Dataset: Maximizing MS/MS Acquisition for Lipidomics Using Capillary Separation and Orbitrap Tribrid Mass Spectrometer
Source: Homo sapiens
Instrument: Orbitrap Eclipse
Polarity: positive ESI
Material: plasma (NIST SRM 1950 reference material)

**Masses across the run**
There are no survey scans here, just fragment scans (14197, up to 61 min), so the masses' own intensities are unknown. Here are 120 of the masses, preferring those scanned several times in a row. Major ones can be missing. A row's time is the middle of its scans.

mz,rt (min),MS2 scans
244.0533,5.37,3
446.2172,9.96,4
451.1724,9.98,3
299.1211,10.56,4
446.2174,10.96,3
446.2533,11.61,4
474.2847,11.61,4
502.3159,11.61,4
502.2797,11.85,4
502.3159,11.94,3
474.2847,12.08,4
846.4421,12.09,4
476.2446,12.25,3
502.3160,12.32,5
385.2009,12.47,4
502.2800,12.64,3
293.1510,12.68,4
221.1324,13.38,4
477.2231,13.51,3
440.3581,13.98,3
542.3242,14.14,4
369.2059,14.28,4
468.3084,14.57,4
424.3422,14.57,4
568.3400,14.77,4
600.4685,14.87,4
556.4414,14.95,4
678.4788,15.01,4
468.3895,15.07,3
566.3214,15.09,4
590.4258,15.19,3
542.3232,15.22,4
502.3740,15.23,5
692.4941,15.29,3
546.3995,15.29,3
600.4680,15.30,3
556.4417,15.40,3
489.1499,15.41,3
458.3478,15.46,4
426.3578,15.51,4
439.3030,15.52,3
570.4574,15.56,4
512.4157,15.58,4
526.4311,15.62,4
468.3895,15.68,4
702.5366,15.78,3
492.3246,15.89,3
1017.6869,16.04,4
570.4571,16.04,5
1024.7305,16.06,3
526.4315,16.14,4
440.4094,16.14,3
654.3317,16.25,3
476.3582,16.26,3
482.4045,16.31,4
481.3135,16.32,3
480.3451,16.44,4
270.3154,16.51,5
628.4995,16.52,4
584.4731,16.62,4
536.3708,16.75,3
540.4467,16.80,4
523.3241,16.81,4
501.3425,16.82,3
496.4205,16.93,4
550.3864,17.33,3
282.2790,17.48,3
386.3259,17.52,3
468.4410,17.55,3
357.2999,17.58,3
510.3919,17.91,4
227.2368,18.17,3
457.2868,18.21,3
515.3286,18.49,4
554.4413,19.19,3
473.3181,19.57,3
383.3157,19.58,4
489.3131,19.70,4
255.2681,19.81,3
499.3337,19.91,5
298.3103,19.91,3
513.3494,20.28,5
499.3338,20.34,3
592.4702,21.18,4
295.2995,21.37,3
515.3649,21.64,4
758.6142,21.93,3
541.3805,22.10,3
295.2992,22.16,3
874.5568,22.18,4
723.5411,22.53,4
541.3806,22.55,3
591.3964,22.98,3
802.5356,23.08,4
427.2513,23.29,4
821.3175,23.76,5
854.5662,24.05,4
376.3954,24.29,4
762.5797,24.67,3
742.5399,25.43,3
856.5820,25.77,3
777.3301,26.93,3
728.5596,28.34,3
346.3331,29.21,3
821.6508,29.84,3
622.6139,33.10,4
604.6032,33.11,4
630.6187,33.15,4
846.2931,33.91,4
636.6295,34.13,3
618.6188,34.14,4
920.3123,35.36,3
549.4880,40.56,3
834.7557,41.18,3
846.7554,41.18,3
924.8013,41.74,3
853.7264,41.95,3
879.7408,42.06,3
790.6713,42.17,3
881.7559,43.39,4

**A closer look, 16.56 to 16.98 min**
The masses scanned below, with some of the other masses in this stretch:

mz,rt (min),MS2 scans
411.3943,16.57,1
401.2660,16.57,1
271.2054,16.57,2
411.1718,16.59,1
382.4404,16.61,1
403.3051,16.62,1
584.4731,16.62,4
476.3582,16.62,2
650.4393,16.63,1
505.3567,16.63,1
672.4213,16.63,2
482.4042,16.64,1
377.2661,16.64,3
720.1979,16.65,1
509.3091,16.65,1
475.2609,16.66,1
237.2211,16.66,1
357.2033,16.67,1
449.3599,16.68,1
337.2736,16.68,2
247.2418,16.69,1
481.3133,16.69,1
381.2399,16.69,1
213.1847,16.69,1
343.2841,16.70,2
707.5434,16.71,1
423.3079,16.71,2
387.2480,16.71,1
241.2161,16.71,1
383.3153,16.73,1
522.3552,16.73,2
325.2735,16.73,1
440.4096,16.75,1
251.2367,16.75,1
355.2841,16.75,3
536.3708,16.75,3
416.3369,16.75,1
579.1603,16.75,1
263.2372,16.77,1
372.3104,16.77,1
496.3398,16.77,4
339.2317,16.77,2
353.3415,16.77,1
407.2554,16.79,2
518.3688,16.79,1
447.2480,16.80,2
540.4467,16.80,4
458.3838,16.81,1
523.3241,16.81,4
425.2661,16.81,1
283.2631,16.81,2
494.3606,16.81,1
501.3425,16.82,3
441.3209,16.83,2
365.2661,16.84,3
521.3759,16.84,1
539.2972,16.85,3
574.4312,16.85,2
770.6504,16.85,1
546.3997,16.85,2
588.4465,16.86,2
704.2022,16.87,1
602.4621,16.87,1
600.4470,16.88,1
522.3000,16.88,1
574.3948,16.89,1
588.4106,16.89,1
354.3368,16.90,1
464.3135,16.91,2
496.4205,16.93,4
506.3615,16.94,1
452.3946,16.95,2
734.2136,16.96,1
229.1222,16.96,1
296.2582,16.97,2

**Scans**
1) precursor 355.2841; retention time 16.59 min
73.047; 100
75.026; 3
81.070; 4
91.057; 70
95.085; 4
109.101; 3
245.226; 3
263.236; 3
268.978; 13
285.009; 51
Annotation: Reads as siloxane background ion.

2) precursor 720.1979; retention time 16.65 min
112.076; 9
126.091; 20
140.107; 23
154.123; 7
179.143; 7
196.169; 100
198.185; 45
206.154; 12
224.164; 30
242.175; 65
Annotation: Formula candidates: C29H38NO20+ 0.85. If C29H38NO20+: assigned ions: 242.175 C13H24NO3+, 224.164 C13H22NO2+, 206.154 C13H20NO+, 198.185 C12H24NO+, 196.169 C12H22NO+, 179.143 C12H19O+, 154.123 C9H16NO+.

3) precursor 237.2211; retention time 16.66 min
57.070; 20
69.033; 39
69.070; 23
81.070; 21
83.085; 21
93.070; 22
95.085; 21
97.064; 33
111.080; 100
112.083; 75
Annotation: The ion is C16H29O+.
Peaks: 57.070 C4H9+; 69.033 C4H5O+; 69.070 C5H9+; 81.070 C6H9+; 83.085 C6H11+; 93.070 C7H9+; 95.085 C7H11+; 97.064 C6H9O+; 111.080 C7H11O+

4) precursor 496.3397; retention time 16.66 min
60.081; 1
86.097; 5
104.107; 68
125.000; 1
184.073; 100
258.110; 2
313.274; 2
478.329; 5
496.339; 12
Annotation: [M+H]+ of LPC 16:0, C24H50NO7P (rule-based lipid annotation).
Peaks: 86.097 C5H12N+; 104.107 C5H14NO+; 184.073 C5H15NO4P+; 478.329 C24H49NO6P+ loss of H2O; 496.339 precursor

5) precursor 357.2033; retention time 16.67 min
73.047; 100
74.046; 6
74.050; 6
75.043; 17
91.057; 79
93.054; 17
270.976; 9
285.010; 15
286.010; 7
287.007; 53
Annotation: Tentative composition C20H30NaO4+. Another ion of the same compound would help confirm this. Much of the strong signal is not assigned to this ion.

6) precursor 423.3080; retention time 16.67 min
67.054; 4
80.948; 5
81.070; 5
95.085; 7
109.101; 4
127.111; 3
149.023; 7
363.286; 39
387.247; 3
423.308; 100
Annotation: Ion C23H44NaO5+, likely [M+Na]+ of C23H44O5; structure open.
Peaks: 67.054 C5H7+; 81.070 C6H9+; 95.085 C7H11+; 109.101 C8H13+; 127.111 C8H15O+; 363.286 C21H40NaO3+ loss of C2H4O2; 423.308 precursor

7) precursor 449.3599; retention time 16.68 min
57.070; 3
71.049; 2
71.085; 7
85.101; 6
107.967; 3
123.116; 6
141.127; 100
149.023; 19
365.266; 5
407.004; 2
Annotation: Ion C26H50NaO4+, likely [M+Na]+ of C26H50O4; structure open. Likely class: Fatty Acyls. Another ion of the same compound would help confirm this.
Peaks: 71.085 C5H11+; 85.101 C6H13+; 123.116 C9H15+; 141.127 C9H17O+; 365.266 C20H38NaO4+ loss of C6H12

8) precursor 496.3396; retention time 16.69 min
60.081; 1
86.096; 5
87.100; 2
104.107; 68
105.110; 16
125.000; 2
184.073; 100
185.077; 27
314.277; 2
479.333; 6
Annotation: Lipid: LPC 16:0 (C24H50NO7P, [M+H]+).
Peaks: 86.096 C5H12N+; 104.107 C5H14NO+; 184.073 C5H15NO4P+

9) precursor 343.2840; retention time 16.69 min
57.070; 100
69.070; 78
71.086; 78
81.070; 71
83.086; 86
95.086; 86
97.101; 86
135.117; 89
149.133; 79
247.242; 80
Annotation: Tentatively 9-acetyloxyoctadecanoic acid, CCCCCCCCCC(CCCCCCCC(=O)O)OC(C)=O or a related isomer (C20H38O4, [M+H]+). Likely class: Fatty Acyls.
Peaks: 57.070 C4H9+; 69.070 C5H9+; 71.086 C5H11+; 81.070 C6H9+; 83.086 C6H11+; 95.086 C7H11+; 97.101 C7H13+; 135.117 C10H15+; 149.133 C11H17+; 247.242 C18H31+
Candidates for C20H38O4 [M+H]+, with the chance of each: 9-acetyloxyoctadecanoic acid, CCCCCCCCCC(CCCCCCCC(=O)O)OC(C)=O (9%); 12-acetyloxyoctadecanoic acid, CCCCCCC(CCCCCCCCCCC(=O)O)OC(C)=O (7%); 8-acetyloxyoctadecanoic acid, CCCCCCCCCCC(CCCCCCC(=O)O)OC(C)=O (5%); 10-acetyloxyoctadecanoic acid, CCCCCCCCC(CCCCCCCCC(=O)O)OC(C)=O (3%); none of these (76%)

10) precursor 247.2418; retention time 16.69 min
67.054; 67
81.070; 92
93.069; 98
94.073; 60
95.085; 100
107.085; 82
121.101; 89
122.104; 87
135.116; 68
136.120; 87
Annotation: The ion is C18H31+.
Peaks: 67.054 C5H7+; 81.070 C6H9+; 93.069 C7H9+; 95.085 C7H11+; 107.085 C8H11+; 121.101 C9H13+; 135.116 C10H15+

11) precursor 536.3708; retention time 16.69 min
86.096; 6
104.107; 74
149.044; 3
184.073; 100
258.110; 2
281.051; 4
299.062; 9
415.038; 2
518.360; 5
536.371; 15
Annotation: LPC 19:1, C27H54NO7P, [M+H]+; lysophosphatidylcholine by its class-specific fragments.
Peaks: 86.096 C5H12N+; 104.107 C5H14NO+; 184.073 C5H15NO4P+; 518.360 C27H53NO6P+ loss of H2O; 536.371 precursor

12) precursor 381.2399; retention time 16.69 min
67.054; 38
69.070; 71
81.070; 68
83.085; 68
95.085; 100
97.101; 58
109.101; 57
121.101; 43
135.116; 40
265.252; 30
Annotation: Comes out with scan 9, and the two masses fit one molecule, C20H38O4, as [M+H]+ there and [M+K]+ here. So this ion is probably C20H38KO4+.
Peaks: 67.054 C5H7+; 69.070 C5H9+; 81.070 C6H9+; 83.085 C6H11+; 95.085 C7H11+; 97.101 C7H13+; 109.101 C8H13+; 121.101 C9H13+; 135.116 C10H15+; 265.252 C18H33O+

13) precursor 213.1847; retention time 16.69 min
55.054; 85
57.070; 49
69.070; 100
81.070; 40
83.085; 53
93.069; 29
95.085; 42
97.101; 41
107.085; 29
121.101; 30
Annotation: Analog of FA 14:1; mass difference -14.0157, -CH2. Ion C13H25O2+, neutral C13H24O2. Likely change: one CH2 fewer (demethylated form or lower homolog).
Peaks: 55.054 C4H7+; 57.070 C4H9+; 69.070 C5H9+; 81.070 C6H9+; 83.085 C6H11+; 93.069 C7H9+; 95.085 C7H11+; 97.101 C7H13+; 107.085 C8H11+

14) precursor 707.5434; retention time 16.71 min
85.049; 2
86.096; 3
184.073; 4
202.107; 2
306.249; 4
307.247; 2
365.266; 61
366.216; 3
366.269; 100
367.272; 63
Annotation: Appears at about the same time as scan 9, and the two masses fit one molecule, C20H38O4, as [M+H]+ there and [2M+Na]+ here. So this ion is probably C40H76NaO8+.

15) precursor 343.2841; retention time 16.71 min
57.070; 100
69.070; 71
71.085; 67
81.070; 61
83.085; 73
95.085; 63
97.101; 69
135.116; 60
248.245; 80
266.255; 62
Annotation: Ion C20H39O4+, likely [M+H]+ of C20H38O4; structure open.
Peaks: 57.070 C4H9+; 69.070 C5H9+; 71.085 C5H11+; 81.070 C6H9+; 83.085 C6H11+; 95.085 C7H11+; 97.101 C7H13+; 135.116 C10H15+

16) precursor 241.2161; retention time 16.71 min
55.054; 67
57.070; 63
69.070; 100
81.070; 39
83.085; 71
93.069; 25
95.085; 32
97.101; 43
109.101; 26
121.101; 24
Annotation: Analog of FA 14:1; mass difference +14.0157, +CH2. That gives C15H28O2 ([M+H]+). Suggests one more CH2 (methylated form or homolog).
Peaks: 55.054 C4H7+; 57.070 C4H9+; 69.070 C5H9+; 81.070 C6H9+; 83.085 C6H11+; 93.069 C7H9+; 95.085 C7H11+; 97.101 C7H13+; 109.101 C8H13+; 121.101 C9H13+

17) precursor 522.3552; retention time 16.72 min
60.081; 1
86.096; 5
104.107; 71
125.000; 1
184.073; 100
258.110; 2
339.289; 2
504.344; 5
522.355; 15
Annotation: Fragments are those of a lysophosphatidylcholine. Mass fits LPC 18:1, C26H52NO7P, as [M+H]+.
Peaks: 86.096 C5H12N+; 104.107 C5H14NO+; 184.073 C5H15NO4P+; 504.344 C26H51NO6P+ loss of H2O; 522.355 precursor

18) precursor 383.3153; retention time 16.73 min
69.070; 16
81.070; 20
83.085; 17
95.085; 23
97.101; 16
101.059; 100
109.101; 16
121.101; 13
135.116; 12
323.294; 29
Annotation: The ion is C23H43O4+. Likely class: Fatty Acyls.
Peaks: 69.070 C5H9+; 81.070 C6H9+; 83.085 C6H11+; 95.085 C7H11+; 97.101 C7H13+; 101.059 C5H9O2+; 109.101 C8H13+; 121.101 C9H13+; 135.116 C10H15+; 323.294 C21H39O2+ loss of C2H4O2

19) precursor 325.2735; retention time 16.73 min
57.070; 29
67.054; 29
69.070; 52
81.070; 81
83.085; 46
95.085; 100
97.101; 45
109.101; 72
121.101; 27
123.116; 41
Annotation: Comes out with scan 9, and together they fit one molecule, C20H38O4, as [M+H]+ there and [M+H-H2O]+ here. So this ion is probably C20H37O3+.
Peaks: 57.070 C4H9+; 67.054 C5H7+; 69.070 C5H9+; 81.070 C6H9+; 83.085 C6H11+; 95.085 C7H11+; 97.101 C7H13+; 109.101 C8H13+; 121.101 C9H13+; 123.116 C9H15+

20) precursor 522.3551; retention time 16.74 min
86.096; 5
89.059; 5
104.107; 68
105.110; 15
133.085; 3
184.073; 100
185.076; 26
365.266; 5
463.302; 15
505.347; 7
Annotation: Fragments are those of a lysophosphatidylcholine. Mass fits LPC 18:1, C26H52NO7P, as [M+H]+.
Peaks: 86.096 C5H12N+; 104.107 C5H14NO+; 184.073 C5H15NO4P+

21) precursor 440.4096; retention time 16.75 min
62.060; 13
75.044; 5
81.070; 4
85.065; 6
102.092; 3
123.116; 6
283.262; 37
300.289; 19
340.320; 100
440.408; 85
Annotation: Ion C27H54NO3+, likely [M+H]+ of C27H53NO3; structure open. Likely class: Fatty Acyls.
Peaks: 62.060 C2H8NO+; 75.044 C3H7O2+; 85.065 C5H9O+; 123.116 C9H15+; 283.262 C18H35O2+; 300.289 C18H38NO2+; 340.320 C21H42NO2+; 440.408 precursor
Candidates for C27H53NO3 [M+H]+, with the chance of each: CCCCCCCCCCCCCCCC(=O)OCCN1C(C)(C)CC(O)CC1(C)C (in silico) (20%); none of these (80%)

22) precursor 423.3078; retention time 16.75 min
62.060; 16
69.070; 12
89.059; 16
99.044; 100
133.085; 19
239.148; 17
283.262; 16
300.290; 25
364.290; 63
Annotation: Ion C23H44NaO5+, likely [M+Na]+ of C23H44O5; structure open. A better scan would help confirm this.
Peaks: 69.070 C5H9+; 99.044 C5H7O2+; 283.262 C18H35O2+

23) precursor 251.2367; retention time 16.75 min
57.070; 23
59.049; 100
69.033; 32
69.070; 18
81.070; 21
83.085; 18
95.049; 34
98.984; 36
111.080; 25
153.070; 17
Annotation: Low-mass fragments fit 111.080 C7H11O+, 95.049 C6H7O+, 83.085 C6H11+, 81.070 C6H9+, 69.070 C5H9+, 69.033 C4H5O+, 59.049 C3H7O+, 57.070 C4H9+.

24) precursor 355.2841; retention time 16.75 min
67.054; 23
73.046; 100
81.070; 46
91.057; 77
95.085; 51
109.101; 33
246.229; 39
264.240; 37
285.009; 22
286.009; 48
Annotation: The ion is C21H39O4+. Much of the strong signal is not assigned to this ion.

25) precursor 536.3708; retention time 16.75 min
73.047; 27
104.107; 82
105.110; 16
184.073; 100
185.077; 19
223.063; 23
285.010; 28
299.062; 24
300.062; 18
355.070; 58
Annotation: LPC 19:1, C27H54NO7P, [M+H]+; lysophosphatidylcholine by its class-specific fragments.
Peaks: 104.107 C5H14NO+; 184.073 C5H15NO4P+

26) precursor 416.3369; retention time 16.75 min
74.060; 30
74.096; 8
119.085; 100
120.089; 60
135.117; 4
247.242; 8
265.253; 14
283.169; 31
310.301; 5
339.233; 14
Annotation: Tentative composition C23H46NO5+. This spectrum alone may not be enough to confirm it.
Peaks: 119.085 C9H11+; 135.117 C10H15+; 265.253 C18H33O+

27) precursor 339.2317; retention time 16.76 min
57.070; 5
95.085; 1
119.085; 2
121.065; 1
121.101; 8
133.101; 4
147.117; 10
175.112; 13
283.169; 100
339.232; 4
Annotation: The ion is C23H31O2+.
Peaks: 57.070 C4H9+; 121.101 C9H13+; 133.101 C10H13+; 147.117 C11H15+; 175.112 C12H15O+; 283.169 C19H23O2+ loss of C4H8; 339.232 precursor

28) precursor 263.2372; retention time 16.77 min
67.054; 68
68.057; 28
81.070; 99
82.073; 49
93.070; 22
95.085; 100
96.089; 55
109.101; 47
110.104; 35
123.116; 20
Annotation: The ion is C18H31O+.
Peaks: 67.054 C5H7+; 81.070 C6H9+; 93.070 C7H9+; 95.085 C7H11+; 109.101 C8H13+; 123.116 C9H15+

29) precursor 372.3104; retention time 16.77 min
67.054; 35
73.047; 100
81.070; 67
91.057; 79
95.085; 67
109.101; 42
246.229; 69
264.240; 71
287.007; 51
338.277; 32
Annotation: The ion is C21H42NO4+. Another ion of the same compound would help confirm this. Much of the strong signal is not assigned to this ion.

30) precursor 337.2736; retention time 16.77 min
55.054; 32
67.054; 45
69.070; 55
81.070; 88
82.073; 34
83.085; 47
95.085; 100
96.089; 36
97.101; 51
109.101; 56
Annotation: Probably MG 18:2, C21H38O4, as [M+H-H2O]+.
Peaks: 55.054 C4H7+; 67.054 C5H7+; 69.070 C5H9+; 81.070 C6H9+; 83.085 C6H11+; 95.085 C7H11+; 97.101 C7H13+; 109.101 C8H13+

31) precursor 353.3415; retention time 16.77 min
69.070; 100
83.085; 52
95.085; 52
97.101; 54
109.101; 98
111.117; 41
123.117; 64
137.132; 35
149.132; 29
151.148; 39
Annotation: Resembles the [M+H]+ spectrum of FA 22:1 (m/z 339.3258); the precursor differs by +CH2. Formula C23H44O2, [M+H]+. Most simply one more CH2 (methylated form or homolog), position undetermined. Treat the relationship as a lead only.
Peaks: 69.070 C5H9+; 83.085 C6H11+; 95.085 C7H11+; 97.101 C7H13+; 109.101 C8H13+; 111.117 C8H15+; 123.117 C9H15+; 137.132 C10H17+; 149.132 C11H17+; 151.148 C11H19+

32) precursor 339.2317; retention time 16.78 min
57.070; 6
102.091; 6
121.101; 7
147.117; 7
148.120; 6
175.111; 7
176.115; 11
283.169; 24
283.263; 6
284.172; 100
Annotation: Tentative composition C23H31O2+. A better scan would help confirm this. Much of the strong signal is not assigned to this ion.

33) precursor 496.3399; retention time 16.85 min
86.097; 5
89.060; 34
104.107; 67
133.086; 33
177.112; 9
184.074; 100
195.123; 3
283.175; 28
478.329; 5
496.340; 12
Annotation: Level 3: LPC 16:0 | C24H50NO7P | [M+H]+.
Peaks: 86.097 C5H12N+; 104.107 C5H14NO+; 184.074 C5H15NO4P+; 478.329 C24H49NO6P+ loss of H2O; 496.340 precursor

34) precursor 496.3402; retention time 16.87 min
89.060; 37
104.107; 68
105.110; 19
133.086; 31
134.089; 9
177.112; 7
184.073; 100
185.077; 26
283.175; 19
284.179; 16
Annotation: Lipid: LPC 16:0 (C24H50NO7P, [M+H]+).
Peaks: 104.107 C5H14NO+; 184.073 C5H15NO4P+

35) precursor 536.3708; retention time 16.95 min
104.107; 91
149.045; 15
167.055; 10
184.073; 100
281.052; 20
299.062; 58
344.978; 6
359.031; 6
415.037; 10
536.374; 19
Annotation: Lipid: LPC 19:1 (C27H54NO7P, [M+H]+).
Peaks: 104.107 C5H14NO+; 184.073 C5H15NO4P+; 536.374 precursor

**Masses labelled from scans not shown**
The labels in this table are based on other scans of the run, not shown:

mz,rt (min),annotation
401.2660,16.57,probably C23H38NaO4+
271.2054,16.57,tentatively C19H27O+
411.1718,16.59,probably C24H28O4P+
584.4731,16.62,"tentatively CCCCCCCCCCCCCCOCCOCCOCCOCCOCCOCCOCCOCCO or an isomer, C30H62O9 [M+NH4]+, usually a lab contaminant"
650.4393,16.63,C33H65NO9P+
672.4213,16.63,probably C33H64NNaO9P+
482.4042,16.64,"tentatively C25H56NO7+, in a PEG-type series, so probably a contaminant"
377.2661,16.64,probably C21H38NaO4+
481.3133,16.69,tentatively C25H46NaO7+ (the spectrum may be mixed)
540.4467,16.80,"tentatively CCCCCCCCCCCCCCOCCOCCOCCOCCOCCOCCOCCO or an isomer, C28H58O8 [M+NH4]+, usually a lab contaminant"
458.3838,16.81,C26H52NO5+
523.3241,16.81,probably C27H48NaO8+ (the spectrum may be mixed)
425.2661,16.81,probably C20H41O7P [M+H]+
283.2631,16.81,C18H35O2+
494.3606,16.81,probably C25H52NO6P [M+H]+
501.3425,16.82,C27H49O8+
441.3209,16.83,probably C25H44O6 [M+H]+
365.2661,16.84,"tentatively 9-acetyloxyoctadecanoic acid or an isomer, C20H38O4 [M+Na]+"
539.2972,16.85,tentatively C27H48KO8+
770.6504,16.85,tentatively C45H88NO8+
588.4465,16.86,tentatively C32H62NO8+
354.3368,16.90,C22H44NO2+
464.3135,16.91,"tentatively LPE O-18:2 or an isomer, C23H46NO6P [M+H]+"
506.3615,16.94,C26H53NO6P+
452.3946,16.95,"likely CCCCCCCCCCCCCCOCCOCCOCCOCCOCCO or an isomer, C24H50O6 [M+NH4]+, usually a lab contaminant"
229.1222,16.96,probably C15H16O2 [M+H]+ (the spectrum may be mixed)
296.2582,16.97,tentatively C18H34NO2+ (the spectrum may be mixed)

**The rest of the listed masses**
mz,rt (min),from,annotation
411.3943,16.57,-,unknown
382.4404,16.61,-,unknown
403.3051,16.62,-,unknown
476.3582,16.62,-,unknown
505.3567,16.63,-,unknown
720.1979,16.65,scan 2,unknown
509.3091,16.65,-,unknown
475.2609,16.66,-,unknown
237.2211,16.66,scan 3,C16H29O+
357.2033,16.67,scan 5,tentatively C20H30NaO4+ (the spectrum may be mixed)
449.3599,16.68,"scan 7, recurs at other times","probably C26H50O4 [M+Na]+ (perhaps background, or a peak's tail)"
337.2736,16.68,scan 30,"likely MG 18:2, C21H38O4 [M+H-H2O]+"
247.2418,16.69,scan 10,C18H31+
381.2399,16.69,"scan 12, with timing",probably [M+K]+ of the molecule that gives 343.2841 (tentatively 9-acetyloxyoctadecanoic acid or an isomer)
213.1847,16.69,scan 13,C13H25O2+
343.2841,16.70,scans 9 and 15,"tentatively 9-acetyloxyoctadecanoic acid or an isomer, C20H38O4 [M+H]+"
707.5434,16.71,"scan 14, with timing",probably [2M+Na]+ of the molecule that gives 343.2841 (tentatively 9-acetyloxyoctadecanoic acid or an isomer)
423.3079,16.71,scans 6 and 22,probably C23H44O5 [M+Na]+
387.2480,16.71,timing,probably [M+2Na-H]+ of the molecule that gives 343.2841 (tentatively 9-acetyloxyoctadecanoic acid or an isomer)
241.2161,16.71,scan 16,probably C15H28O2 [M+H]+
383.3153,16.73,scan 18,C23H43O4+
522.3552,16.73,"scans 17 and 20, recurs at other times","LPC 18:1, C26H52NO7P [M+H]+ (perhaps background, or a peak's tail)"
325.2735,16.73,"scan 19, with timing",probably [M+H-H2O]+ of the molecule that gives 343.2841 (tentatively 9-acetyloxyoctadecanoic acid or an isomer)
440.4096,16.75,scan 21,probably C27H53NO3 [M+H]+
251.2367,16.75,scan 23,unknown
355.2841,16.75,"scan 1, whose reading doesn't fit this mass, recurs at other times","unknown (perhaps background, or a peak's tail)"
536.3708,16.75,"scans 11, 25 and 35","LPC 19:1, C27H54NO7P [M+H]+"
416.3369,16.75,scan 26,tentatively C23H46NO5+
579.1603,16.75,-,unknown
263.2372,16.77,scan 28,C18H31O+
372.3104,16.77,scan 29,probably C21H42NO4+ (the spectrum may be mixed)
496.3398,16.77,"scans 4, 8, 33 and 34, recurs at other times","LPC 16:0, C24H50NO7P [M+H]+ (perhaps background, or a peak's tail)"
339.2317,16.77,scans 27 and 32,C23H31O2+
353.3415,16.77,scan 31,probably C23H44O2 [M+H]+
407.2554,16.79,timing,probably [M+H-H2O]+ of the molecule that gives 425.2661 (C20H41O7P)
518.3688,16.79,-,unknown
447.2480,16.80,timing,probably [M+Na]+ of the molecule that gives 425.2661 (C20H41O7P)
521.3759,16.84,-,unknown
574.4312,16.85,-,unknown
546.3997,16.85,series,"likely an ethoxylated polymer, one of a series with steps of C2H4O"
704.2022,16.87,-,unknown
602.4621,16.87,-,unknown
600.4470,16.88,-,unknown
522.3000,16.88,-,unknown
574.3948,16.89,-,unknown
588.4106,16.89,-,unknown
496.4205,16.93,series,"likely an ethoxylated polymer, one of a series with steps of C2H4O"
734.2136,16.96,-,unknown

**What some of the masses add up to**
- At 16.70 min, 5 masses probably come from one molecule, tentatively 9-acetyloxyoctadecanoic acid or an isomer (C20H38O4): 343.2841 [M+H]+, 381.2399 [M+K]+, 325.2735 [M+H-H2O]+, 387.2480 [M+2Na-H]+ and 707.5434 [2M+Na]+.
- At 16.81 min, 3 masses probably come from one molecule, C20H41O7P: 425.2661 [M+H]+, 447.2480 [M+Na]+ and 407.2554 [M+H-H2O]+.